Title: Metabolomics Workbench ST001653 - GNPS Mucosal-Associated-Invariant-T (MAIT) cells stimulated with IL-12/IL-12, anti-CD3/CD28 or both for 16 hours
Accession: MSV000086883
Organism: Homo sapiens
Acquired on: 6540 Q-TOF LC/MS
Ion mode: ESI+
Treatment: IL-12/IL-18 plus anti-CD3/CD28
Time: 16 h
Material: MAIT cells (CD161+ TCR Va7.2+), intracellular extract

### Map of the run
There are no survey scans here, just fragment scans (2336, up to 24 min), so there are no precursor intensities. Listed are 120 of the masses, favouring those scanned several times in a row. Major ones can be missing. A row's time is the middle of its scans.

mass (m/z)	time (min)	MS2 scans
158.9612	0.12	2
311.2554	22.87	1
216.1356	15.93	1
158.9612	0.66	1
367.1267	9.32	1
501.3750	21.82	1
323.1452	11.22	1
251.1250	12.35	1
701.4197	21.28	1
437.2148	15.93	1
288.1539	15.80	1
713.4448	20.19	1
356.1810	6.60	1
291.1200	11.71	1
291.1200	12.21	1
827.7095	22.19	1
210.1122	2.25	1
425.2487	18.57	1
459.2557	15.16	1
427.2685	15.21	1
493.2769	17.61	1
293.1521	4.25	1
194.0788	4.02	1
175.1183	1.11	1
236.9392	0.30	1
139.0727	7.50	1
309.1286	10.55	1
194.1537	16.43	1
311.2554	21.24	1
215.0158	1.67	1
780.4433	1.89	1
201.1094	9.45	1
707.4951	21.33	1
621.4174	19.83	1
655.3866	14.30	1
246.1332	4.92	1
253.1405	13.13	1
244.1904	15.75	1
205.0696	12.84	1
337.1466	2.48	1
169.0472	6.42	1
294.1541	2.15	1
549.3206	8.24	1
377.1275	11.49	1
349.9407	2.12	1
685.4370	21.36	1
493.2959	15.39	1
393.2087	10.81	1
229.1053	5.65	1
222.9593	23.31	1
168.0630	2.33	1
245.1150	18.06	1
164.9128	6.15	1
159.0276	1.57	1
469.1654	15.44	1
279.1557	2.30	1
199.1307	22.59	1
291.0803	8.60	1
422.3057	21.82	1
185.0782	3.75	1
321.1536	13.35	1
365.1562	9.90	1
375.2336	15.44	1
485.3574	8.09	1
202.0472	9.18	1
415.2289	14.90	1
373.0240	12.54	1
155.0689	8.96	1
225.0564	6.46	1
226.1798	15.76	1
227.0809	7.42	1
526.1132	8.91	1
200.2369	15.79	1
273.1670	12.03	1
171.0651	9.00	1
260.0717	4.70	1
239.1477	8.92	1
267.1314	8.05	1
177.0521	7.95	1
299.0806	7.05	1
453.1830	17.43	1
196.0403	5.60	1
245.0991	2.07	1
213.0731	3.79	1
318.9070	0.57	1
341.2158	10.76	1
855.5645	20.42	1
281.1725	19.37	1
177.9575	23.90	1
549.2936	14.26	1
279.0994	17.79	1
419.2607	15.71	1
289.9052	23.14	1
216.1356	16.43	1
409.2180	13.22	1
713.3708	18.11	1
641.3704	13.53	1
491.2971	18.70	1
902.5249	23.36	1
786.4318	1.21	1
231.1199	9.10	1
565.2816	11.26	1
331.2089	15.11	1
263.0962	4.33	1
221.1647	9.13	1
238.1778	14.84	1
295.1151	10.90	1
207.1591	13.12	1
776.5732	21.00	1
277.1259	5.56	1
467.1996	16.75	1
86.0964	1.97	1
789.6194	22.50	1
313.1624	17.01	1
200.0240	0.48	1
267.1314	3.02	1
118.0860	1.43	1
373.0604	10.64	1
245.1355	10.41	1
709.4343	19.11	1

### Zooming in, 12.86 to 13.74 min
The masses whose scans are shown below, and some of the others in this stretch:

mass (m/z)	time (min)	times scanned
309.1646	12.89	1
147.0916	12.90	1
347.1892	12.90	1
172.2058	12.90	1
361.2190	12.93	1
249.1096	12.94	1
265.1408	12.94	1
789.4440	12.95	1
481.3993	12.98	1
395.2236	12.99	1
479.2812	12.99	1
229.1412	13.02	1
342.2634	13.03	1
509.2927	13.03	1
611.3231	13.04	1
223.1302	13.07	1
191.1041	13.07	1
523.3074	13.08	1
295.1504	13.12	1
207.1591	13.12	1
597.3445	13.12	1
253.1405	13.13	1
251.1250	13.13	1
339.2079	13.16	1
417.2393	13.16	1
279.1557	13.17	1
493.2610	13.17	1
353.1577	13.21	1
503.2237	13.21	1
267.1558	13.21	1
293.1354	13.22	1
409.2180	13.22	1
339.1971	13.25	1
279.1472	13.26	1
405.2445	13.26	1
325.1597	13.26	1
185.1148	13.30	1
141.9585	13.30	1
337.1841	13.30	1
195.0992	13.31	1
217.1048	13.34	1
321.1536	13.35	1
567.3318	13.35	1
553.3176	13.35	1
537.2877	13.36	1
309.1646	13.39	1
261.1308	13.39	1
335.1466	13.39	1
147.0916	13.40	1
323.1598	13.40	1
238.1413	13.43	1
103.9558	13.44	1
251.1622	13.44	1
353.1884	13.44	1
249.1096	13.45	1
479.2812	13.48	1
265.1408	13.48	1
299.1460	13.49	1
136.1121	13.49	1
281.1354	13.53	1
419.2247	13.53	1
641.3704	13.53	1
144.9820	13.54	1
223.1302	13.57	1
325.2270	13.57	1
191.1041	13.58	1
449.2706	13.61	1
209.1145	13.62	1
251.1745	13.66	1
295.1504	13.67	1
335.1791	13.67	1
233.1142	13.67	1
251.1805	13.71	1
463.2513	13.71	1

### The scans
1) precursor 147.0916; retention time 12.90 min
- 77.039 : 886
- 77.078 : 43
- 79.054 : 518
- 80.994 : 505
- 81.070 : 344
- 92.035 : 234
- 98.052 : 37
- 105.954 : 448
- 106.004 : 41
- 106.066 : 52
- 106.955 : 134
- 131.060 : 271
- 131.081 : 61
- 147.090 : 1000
C9H11N2+; most likely C9H10N2 as [M+H]+. No structure assigned.
Annotated peaks: 147.090: C9H11N2+ (precursor); 131.060: C8H7N2+ loss of CH4; 81.070: C6H9+ loss of C3H2N2; 79.054: C6H7+ loss of C3H4N2; 77.039: C6H5+ loss of C3H6N2
Structure candidates for C9H10N2 [M+H]+, most likely first: 43% Dimethylbenzimidazole, Cc1cc2nc[nH]c2cc1C; 3% 2-[1-(cyanomethyl)cyclopent-3-en-1-yl]acetonitrile, N#CCC1(CC#N)CC=CC1; 3% Cc1ccc2c(n1)NCC=C2 (in silico); 51% something else

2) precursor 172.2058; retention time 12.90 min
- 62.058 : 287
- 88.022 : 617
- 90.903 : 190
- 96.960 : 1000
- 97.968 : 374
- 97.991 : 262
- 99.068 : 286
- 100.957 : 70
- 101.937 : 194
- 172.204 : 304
Composition C11H26N+; not identified further. Much of the strong signal is not assigned to this ion.

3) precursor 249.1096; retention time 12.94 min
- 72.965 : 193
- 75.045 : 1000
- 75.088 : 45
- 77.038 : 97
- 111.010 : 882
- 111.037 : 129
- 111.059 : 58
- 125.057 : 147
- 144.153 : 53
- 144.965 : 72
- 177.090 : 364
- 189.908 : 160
Best ion formula, uncertain: C12H18NaO4+.
Annotated peaks: 177.090: C11H13O2+; 125.057: C5H10NaO2+; 77.038: C6H5+; 75.045: C3H7O2+

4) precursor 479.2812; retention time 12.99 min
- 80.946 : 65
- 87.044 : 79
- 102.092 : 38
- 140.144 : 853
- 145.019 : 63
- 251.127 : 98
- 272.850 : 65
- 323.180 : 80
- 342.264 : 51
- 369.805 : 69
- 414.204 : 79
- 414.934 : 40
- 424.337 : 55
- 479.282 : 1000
Small ions: 140.144 C9H18N+, 87.044 C4H7O2+. No confident formula. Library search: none.

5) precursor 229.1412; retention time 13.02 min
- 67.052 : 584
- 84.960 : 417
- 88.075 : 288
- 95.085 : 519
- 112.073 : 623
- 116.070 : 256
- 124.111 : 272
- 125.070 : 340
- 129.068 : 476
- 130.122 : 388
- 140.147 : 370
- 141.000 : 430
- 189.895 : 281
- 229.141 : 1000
Small ions: 95.085 C7H11+. No confident formula. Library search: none.

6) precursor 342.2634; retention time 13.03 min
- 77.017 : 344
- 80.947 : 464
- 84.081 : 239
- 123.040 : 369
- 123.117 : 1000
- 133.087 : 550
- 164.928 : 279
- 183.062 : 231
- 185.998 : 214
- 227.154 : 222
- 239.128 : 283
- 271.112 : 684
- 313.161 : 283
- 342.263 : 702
Best ion formula, uncertain: C19H36NO4+. Much of the strong signal is not assigned to this ion.

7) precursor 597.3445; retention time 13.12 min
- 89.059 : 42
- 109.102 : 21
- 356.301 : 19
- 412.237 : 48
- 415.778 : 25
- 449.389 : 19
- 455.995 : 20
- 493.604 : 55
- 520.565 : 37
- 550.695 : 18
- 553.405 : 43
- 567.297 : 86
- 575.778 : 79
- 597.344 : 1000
Best ion formula, uncertain: C26H54NaO13+. Another ion of the same compound would help confirm this.

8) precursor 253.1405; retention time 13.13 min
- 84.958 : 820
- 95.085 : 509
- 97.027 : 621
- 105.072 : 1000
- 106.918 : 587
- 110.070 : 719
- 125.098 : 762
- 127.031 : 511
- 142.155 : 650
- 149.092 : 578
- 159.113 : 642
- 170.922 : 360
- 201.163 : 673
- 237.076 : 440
Small ions: 149.092 C5H13N2O3+, 110.070 C5H8N3+, 95.085 C7H11+. No confident formula. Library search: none.

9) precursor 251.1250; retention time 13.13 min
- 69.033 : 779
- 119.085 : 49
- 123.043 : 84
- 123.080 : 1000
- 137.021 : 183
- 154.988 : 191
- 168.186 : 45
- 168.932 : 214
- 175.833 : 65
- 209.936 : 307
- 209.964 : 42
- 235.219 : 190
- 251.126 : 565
Best ion formula, uncertain: C12H20NaO4+.
Annotated peaks: 251.126: C12H20NaO4+ (precursor); 137.021: C5H6NaO3+; 123.080: C8H11O+; 119.085: C9H11+; 69.033: C4H5O+

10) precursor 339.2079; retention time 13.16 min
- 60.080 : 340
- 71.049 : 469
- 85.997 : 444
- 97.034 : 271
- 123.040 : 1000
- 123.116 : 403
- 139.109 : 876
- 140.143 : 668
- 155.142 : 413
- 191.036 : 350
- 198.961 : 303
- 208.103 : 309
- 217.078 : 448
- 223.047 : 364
Small ions: 140.143 C9H18N+, 123.116 C9H15+, 60.080 C3H10N+. No confident formula. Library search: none.

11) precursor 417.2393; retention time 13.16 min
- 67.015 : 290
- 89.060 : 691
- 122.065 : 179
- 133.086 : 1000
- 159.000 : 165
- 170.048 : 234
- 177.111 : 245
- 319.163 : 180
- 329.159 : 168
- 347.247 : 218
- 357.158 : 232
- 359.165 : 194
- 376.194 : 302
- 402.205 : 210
Small ions: 133.086 C6H13O3+, 89.060 C4H9O2+. No confident formula. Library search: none.

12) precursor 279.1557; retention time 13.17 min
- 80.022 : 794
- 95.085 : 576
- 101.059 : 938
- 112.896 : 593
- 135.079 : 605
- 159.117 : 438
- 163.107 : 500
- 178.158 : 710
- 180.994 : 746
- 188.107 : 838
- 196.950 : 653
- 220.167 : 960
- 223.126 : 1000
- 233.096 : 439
Small ions: 163.107 C6H15N2O3+, 95.085 C7H11+. No confident formula. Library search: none.

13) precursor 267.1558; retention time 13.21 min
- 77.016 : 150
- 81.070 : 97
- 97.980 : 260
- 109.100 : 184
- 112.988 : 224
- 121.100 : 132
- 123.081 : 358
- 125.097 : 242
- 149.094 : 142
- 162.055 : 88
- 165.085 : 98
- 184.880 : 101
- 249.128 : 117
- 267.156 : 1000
Small ions: 125.097 C8H13O+, 109.100 C8H13+, 81.070 C6H9+. No confident formula. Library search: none.

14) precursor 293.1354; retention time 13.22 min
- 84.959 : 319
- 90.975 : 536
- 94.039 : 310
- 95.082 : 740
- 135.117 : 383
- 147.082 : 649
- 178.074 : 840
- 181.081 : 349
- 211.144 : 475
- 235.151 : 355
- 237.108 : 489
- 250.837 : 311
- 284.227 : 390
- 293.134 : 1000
Small ions: 135.117 C10H15+. No confident formula. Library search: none.

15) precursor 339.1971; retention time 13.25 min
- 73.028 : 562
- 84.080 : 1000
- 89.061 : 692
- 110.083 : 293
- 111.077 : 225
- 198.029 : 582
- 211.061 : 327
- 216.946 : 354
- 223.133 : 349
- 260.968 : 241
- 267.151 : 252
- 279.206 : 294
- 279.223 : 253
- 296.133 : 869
Small ions: 84.080 C5H10N+, 73.028 C3H5O2+. No confident formula. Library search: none.

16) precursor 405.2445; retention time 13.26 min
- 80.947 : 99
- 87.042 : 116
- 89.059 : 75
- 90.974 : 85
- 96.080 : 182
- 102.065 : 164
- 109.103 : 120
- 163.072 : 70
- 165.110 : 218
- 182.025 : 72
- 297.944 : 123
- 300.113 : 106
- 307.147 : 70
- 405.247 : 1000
Small ions: 102.065 C3H8N3O+, 96.080 C6H10N+, 89.059 C4H9O2+. No confident formula. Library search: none.

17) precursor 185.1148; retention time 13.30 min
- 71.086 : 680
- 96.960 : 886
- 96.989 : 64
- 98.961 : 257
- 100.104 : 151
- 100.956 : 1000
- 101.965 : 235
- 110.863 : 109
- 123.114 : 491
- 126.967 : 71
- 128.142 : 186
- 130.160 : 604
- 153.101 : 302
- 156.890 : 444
Small ions: 71.086 C5H11+. No confident formula. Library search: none.

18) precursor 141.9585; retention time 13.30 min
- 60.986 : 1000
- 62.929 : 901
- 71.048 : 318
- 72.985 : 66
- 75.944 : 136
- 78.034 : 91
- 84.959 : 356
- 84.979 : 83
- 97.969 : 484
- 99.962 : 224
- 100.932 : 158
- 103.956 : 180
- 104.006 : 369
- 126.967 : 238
Reads as inorganic or metal-containing ion.

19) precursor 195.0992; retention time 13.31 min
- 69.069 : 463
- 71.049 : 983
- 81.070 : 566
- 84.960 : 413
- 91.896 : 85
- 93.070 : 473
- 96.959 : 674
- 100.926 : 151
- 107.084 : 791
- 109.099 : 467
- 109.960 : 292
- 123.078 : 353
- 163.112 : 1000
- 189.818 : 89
Precursor loses C3H2O3 to 109.099. Small ions: 81.070 C6H9+, 69.069 C5H9+. No confident formula. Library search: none.

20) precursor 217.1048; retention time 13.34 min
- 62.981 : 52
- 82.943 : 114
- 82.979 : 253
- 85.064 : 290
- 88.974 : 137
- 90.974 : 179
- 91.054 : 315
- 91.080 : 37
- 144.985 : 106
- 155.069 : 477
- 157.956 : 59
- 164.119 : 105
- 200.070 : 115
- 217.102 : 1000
Precursor loses C5H8O4 to 85.064. Small ions: 91.054 C7H7+. No confident formula. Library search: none.

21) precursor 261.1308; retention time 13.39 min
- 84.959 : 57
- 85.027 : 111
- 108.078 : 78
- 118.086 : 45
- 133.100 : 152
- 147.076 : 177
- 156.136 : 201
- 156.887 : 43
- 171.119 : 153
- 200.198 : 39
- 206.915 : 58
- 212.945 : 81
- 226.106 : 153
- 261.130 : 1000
Small ions: 118.086 C5H12NO2+, 85.027 C4H5O2+. No confident formula. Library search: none.

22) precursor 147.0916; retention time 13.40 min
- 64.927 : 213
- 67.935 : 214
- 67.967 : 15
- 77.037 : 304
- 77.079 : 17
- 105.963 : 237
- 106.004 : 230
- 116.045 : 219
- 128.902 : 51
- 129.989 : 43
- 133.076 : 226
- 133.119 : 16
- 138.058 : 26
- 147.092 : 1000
Composition C9H11N2+; not identified further. This scan alone may not settle the call.

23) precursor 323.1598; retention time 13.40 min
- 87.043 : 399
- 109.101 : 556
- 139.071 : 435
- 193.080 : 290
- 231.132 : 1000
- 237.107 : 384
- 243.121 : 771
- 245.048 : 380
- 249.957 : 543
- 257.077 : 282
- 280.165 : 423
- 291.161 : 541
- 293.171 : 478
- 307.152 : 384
Small ions: 109.101 C8H13+, 87.043 C4H7O2+. No confident formula. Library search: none.

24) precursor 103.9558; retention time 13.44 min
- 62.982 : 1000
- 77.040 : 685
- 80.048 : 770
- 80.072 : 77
Reads as inorganic or metal-containing ion. This scan alone may not settle the call.

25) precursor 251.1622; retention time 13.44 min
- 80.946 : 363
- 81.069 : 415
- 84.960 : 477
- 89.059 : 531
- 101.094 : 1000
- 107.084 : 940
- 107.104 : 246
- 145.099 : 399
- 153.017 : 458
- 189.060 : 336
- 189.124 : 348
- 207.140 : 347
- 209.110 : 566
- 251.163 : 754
Best ion formula, uncertain: C13H24NaO3+. This scan alone may not settle the call.

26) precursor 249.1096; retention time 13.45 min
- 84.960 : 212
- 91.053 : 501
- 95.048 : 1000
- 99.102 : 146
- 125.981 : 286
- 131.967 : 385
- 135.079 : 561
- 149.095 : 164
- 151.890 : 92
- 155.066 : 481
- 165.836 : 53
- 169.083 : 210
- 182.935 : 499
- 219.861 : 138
Best ion formula, uncertain: C12H18NaO4+.
Annotated peaks: 169.083: C7H14NaO3+ loss of C5H4O; 149.095: C8H14NaO+; 135.079: C7H12NaO+; 95.048: C4H8NaO+; 91.053: C7H7+

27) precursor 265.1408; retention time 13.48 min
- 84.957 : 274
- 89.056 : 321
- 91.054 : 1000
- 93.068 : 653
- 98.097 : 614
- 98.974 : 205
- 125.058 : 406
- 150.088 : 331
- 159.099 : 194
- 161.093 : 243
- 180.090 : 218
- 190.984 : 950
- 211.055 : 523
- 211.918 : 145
Best ion formula, uncertain: C13H22NaO4+.

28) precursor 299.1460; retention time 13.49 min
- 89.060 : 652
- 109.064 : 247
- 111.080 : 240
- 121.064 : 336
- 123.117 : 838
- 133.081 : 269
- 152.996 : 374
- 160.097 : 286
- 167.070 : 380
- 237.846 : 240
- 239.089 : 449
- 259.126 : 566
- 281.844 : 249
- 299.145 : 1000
Small ions: 123.117 C9H15+, 89.060 C4H9O2+. No confident formula. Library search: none.

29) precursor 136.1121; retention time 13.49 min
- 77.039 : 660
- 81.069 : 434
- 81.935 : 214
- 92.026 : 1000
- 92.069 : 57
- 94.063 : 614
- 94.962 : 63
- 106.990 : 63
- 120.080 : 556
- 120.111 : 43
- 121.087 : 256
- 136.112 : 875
Best ion formula, uncertain: C9H14N+.

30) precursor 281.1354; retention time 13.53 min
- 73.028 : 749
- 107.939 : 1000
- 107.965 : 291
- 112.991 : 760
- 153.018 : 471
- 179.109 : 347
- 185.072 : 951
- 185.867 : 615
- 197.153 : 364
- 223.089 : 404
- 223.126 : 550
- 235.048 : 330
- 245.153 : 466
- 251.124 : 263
Precursor loses CH2O to 251.124. Small ions: 73.028 C3H5O2+. No confident formula. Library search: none.

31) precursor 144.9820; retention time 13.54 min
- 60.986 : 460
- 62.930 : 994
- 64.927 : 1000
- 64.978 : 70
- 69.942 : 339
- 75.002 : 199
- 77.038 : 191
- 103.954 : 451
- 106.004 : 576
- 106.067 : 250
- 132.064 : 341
Reads as inorganic or metal-containing ion.

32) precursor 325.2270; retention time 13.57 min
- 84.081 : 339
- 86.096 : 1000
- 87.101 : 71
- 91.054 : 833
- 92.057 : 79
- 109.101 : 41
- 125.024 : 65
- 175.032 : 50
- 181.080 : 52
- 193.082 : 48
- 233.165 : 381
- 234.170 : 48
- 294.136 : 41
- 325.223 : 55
[M]+, C21H29N2O, CC[N+](CC)(CC(=O)Nc1c(C)cccc1C)Cc1ccccc1, Denatonium [level 2].
Annotated peaks: 233.165: C14H21N2O+ loss of C7H8; 91.054: C7H7+ benzyl/tropylium; 86.096: C5H12N+; 84.081: C5H10N+

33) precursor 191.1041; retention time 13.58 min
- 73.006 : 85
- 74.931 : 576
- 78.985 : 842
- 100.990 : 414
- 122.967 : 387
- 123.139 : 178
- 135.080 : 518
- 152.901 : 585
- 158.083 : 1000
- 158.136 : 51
Best ion formula, uncertain: C10H16NaO2+. This scan alone may not settle the call. Much of the strong signal is not assigned to this ion.

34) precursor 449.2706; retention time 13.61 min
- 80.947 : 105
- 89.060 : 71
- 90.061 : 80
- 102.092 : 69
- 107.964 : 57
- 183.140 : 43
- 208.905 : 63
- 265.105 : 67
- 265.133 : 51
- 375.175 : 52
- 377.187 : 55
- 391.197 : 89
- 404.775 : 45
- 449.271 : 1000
Small ions: 102.092 C5H12NO+, 89.060 C4H9O2+. No confident formula. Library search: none.

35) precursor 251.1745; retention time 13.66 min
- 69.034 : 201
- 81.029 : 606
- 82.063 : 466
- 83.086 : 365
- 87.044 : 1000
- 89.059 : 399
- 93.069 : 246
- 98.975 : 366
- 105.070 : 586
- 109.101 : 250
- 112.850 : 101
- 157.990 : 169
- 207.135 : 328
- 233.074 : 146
Best ion formula, uncertain: C14H23N2O2+.
Annotated peaks: 109.101: C8H13+; 105.070: C8H9+; 87.044: C4H7O2+; 83.086: C6H11+; 69.034: C4H5O+

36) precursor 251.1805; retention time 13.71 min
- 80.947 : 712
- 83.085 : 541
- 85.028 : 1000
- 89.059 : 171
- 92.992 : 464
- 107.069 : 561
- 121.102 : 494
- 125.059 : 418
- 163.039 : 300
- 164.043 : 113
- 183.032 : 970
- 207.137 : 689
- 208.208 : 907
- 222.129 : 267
Small ions: 89.059 C4H9O2+, 83.085 C6H11+. No confident formula. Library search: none.

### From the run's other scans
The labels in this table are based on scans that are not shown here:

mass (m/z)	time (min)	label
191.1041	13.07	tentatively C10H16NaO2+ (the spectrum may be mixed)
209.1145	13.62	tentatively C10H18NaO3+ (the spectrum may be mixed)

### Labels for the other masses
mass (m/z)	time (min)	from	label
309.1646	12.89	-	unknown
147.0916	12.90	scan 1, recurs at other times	probably C9H10N2 [M+H]+ (perhaps background, or a peak's tail)
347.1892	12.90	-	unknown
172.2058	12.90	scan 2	probably C11H26N+ (the spectrum may be mixed)
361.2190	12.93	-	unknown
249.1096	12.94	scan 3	tentatively C12H18NaO4+
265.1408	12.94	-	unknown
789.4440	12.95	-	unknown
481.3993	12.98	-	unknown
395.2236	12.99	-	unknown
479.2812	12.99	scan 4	unknown
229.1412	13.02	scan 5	unknown
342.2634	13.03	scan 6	tentatively C19H36NO4+ (the spectrum may be mixed)
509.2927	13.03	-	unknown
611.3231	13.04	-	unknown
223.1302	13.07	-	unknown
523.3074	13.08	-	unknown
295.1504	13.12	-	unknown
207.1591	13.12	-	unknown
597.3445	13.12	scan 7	tentatively C26H54NaO13+
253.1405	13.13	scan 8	unknown
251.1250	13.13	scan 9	tentatively C12H20NaO4+
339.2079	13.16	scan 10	unknown
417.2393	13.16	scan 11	unknown
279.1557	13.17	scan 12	unknown
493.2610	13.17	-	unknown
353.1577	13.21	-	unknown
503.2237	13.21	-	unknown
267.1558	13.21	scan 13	unknown
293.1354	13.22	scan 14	unknown
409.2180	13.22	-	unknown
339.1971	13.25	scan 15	unknown
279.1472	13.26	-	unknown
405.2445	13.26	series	probably a PEG-type polymer or detergent, in a series 44.026 Da apart in neutral mass
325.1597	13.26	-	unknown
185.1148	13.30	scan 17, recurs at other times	unknown (perhaps background, or a peak's tail)
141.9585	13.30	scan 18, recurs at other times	probably an inorganic or metal-containing ion (perhaps background, or a peak's tail)
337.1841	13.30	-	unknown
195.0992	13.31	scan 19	unknown
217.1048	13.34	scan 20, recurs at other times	unknown (perhaps background, or a peak's tail)
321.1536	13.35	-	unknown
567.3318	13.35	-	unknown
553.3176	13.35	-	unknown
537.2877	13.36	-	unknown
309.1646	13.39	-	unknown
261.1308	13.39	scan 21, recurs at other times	unknown (perhaps background, or a peak's tail)
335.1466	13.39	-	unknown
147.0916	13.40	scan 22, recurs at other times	probably C9H11N2+ (perhaps background, or a peak's tail)
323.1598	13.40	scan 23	unknown
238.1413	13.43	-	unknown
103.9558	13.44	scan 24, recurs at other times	probably an inorganic or metal-containing ion (perhaps background, or a peak's tail)
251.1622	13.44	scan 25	tentatively C13H24NaO3+
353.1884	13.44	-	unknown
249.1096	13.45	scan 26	tentatively C12H18NaO4+
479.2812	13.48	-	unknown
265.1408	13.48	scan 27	tentatively C13H22NaO4+
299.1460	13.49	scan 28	unknown
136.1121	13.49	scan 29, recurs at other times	tentatively C9H14N+ (perhaps background, or a peak's tail)
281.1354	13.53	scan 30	unknown
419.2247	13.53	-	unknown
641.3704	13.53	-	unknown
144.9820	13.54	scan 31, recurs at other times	probably an inorganic or metal-containing ion (perhaps background, or a peak's tail)
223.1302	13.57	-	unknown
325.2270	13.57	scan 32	putatively Denatonium, C21H29N2O [M]+, usually a lab contaminant
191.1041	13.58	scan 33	tentatively C10H16NaO2+ (the spectrum may be mixed)
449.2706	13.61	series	probably a PEG-type polymer or detergent, in a series 44.026 Da apart in neutral mass
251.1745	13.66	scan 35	tentatively C14H23N2O2+
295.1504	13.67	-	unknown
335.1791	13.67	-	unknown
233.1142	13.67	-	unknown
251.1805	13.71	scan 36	unknown
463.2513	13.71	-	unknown